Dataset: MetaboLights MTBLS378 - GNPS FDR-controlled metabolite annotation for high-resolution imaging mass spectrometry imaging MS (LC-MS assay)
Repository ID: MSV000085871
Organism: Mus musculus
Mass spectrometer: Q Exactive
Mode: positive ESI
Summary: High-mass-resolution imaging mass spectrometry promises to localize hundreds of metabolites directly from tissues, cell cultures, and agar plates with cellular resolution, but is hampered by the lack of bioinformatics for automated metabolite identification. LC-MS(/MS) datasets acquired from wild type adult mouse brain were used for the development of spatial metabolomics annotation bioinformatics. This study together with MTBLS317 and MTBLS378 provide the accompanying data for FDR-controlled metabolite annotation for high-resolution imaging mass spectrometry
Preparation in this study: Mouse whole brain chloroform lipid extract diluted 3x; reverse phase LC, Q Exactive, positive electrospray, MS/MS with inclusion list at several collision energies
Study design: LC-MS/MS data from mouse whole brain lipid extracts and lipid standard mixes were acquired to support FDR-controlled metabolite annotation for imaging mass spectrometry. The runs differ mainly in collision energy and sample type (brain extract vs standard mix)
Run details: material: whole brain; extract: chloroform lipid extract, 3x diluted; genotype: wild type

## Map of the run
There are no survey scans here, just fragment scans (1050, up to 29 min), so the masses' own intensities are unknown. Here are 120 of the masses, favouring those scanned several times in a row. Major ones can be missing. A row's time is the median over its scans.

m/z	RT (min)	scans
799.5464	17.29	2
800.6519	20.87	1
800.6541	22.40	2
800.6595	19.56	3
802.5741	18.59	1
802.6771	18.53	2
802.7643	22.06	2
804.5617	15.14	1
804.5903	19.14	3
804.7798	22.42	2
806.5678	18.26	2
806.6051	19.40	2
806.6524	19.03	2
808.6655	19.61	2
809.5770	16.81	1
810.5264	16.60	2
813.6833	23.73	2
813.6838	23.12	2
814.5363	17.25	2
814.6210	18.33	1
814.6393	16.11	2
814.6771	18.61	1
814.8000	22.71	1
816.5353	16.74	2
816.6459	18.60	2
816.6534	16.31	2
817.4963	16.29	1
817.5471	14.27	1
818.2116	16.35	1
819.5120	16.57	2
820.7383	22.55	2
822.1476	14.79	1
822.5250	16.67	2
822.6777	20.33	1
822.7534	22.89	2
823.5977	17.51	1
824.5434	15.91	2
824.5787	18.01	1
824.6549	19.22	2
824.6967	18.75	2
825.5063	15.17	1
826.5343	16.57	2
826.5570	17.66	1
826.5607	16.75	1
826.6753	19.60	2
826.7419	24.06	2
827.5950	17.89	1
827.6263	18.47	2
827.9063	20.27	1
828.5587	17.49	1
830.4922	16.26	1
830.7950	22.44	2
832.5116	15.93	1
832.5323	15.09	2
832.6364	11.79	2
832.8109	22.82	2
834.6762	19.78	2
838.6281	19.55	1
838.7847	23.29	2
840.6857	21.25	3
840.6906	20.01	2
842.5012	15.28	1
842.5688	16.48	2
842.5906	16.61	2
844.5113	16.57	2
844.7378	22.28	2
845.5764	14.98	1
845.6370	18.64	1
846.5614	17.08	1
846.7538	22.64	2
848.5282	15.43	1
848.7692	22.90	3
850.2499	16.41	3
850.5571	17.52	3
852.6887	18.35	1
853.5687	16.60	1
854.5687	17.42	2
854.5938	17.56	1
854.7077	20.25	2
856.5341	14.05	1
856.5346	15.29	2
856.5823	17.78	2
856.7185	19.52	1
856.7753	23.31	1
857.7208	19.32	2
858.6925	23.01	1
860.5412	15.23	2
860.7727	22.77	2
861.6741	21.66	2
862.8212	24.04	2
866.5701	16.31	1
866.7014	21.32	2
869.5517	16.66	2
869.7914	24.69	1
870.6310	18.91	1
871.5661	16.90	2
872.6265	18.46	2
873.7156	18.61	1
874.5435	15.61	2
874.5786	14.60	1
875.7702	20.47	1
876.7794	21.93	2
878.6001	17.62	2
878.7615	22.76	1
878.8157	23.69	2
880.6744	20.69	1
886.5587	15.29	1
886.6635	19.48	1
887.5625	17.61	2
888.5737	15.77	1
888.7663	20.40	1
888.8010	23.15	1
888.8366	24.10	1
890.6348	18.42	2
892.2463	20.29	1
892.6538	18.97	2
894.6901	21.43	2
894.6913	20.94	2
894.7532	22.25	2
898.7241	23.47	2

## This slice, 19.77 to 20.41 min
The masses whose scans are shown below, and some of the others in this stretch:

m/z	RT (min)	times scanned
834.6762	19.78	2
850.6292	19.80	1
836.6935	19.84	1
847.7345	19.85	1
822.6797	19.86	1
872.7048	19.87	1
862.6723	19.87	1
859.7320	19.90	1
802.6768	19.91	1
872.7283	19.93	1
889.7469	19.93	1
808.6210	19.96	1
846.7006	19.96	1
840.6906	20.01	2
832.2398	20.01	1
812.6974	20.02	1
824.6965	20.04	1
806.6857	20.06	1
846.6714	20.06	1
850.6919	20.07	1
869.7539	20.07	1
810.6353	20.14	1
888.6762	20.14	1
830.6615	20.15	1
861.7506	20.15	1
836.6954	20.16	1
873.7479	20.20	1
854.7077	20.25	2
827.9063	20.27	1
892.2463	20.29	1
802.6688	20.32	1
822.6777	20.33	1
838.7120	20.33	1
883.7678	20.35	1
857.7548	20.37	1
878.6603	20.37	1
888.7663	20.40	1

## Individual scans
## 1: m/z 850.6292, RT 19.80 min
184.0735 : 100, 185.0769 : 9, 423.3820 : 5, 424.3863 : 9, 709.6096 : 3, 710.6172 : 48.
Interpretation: Level 4: C49H89NO8P+.

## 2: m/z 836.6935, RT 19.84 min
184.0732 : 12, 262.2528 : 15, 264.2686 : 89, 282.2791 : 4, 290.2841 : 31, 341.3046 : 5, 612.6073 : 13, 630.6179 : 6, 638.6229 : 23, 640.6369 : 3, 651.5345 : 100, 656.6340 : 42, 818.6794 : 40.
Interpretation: Assigned product ions: 656.6340 C44H82NO2+, 290.2841 C20H36N+, 264.2686 C18H34N+. Lipid: HexCer 44:3;O2 (C50H93NO8, [M+H]+).

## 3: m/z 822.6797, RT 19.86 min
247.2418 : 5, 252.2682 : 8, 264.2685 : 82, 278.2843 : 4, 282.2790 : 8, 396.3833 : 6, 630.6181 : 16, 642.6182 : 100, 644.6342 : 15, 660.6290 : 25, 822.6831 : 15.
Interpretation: hexosylceramide; HexCer 18:1;O2/25:2; C49H91NO8; [M+H]+. Double-bond positions are not determined.

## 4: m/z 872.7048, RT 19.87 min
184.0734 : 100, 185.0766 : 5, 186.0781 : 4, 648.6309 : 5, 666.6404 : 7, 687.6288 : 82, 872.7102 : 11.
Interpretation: Likely the lipid PC 42:1 (C50H98NO8P, [M+H]+). Confidence 0.84.

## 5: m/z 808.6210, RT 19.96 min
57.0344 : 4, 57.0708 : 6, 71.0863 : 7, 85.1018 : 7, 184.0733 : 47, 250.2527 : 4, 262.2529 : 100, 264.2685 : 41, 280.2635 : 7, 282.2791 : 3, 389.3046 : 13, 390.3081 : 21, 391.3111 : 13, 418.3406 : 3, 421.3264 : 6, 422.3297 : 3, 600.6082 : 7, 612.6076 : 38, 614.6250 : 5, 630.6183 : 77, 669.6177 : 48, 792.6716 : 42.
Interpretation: Ion formula probably C47H87NO7P+. A better scan would help confirm this. Confidence 0.84.

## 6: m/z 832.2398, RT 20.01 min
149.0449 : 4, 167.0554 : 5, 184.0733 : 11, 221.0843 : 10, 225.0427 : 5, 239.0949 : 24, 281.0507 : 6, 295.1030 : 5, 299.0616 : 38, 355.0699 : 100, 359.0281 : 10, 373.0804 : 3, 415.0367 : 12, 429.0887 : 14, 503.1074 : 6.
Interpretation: Likely siloxane background ion. Confidence 0.95.

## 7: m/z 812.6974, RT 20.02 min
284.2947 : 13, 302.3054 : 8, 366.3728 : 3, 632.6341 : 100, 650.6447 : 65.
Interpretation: Fragments: 650.6447 C42H84NO3+, 632.6341 C42H82NO2+, 284.2947 C18H38NO+. Ion C48H94NO8+, likely [M+H]+ of C48H93NO8; structure open. Confidence 0.97. Class: Sphingolipids.

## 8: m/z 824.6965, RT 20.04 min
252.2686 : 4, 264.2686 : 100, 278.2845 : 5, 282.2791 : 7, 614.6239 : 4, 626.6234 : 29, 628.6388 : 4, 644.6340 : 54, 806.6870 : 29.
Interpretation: Lipid: HexCer 18:1;O2/25:1 (C49H93NO8, [M+H]+).

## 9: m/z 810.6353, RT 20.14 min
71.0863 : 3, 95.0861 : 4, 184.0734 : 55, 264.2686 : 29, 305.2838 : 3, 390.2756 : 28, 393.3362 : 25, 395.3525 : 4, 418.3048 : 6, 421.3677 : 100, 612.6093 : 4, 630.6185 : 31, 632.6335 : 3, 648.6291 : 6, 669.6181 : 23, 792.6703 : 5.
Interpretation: The ion is C47H89NO7P+. Confidence 0.99. Class: Glycerophospholipids.

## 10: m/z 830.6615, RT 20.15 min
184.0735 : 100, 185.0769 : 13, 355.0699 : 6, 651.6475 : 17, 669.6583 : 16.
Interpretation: [M+H]+ of PC 39:1, C47H92NO8P (rule-based lipid annotation).

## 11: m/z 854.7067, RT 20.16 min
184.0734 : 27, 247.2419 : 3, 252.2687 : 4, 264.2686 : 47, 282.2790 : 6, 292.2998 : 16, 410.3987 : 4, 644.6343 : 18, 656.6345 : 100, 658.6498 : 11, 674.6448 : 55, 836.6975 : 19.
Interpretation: Fragments: 836.6975 C50H94NO8+, 674.6448 C44H84NO3+, 656.6345 C44H82NO2+, 644.6343 C43H82NO2+, 292.2998 C20H38N+, 264.2686 C18H34N+. Ion C50H96NO9+, likely [M+H]+ of C50H95NO9; structure open. Confidence 0.92.

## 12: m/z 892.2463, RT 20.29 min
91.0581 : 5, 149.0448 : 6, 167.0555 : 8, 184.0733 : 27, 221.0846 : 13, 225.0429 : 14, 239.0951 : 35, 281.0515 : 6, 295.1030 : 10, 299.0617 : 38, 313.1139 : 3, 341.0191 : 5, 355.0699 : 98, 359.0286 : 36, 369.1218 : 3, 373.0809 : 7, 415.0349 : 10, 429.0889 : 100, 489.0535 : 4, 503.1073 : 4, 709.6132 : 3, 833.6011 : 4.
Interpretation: Likely siloxane background ion. Confidence 0.95.

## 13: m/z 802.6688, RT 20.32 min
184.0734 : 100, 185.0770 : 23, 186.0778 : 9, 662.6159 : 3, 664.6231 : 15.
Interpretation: [M+H]+ of PC O-38:1, C46H92NO7P (rule-based lipid annotation).

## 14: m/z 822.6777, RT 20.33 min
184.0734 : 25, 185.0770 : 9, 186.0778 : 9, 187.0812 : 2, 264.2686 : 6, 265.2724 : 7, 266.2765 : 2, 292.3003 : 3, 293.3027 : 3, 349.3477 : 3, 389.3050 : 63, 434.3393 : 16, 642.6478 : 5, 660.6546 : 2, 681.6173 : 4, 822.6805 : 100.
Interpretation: Ion formula probably C45H94N2O8P+. The selected precursor is its M+1 isotope peak. Confidence 0.73.

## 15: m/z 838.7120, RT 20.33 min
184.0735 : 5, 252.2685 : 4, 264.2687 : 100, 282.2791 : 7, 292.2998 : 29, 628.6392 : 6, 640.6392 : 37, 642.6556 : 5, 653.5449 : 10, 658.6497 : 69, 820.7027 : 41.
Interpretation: Assigned product ions: 658.6497 C44H84NO2+, 264.2687 C18H34N+. Level 3: HexCer 18:1;O2/26:1 | C50H95NO8 | [M+H]+.

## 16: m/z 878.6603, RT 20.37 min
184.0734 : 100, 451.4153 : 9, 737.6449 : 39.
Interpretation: Fragment formulas: 737.6449 C49H85O4+, 451.4153 C29H55O3+. The ion is C51H93NO8P+. Confidence 0.95.

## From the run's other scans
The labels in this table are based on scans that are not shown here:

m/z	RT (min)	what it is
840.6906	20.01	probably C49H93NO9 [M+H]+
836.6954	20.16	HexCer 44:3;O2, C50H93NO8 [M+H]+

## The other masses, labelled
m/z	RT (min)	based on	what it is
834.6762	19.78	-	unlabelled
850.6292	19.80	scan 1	C49H89NO8P+
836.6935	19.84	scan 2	HexCer 44:3;O2, C50H93NO8 [M+H]+
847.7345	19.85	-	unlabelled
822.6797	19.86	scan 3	HexCer 18:1;O2/25:2, C49H91NO8 [M+H]+
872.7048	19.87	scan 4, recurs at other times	likely PC 42:1, C50H98NO8P [M+H]+ (perhaps background, or a peak's tail)
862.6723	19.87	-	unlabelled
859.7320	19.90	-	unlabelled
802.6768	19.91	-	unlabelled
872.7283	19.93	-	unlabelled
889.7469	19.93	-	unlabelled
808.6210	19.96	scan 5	tentatively C47H87NO7P+
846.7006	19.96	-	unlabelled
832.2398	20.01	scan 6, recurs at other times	probably a siloxane background ion (perhaps background, or a peak's tail)
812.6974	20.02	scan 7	probably C48H93NO8 [M+H]+
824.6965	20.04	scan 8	HexCer 18:1;O2/25:1, C49H93NO8 [M+H]+
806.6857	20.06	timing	probably [M+H-H2O]+ of the molecule that gives 824.6965 (HexCer 18:1;O2/25:1)
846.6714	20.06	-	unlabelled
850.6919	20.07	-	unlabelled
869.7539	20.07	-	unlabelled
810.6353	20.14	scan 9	C47H89NO7P+
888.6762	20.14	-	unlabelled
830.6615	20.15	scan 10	PC 39:1, C47H92NO8P [M+H]+
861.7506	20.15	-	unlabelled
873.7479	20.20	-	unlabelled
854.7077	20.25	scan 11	probably C50H95NO9 [M+H]+
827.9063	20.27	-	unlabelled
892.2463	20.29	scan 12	probably a siloxane background ion
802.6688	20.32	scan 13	PC O-38:1, C46H92NO7P [M+H]+
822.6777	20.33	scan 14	perhaps an isotope peak of C45H94N2O8P+
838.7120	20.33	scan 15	HexCer 18:1;O2/26:1, C50H95NO8 [M+H]+
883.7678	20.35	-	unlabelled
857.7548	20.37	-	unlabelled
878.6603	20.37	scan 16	C51H93NO8P+
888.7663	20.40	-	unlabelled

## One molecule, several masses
- At 20.04 min, 2 masses probably come from one molecule, HexCer 18:1;O2/25:1 (C49H93NO8): 824.6965 [M+H]+ and 806.6857 [M+H-H2O]+.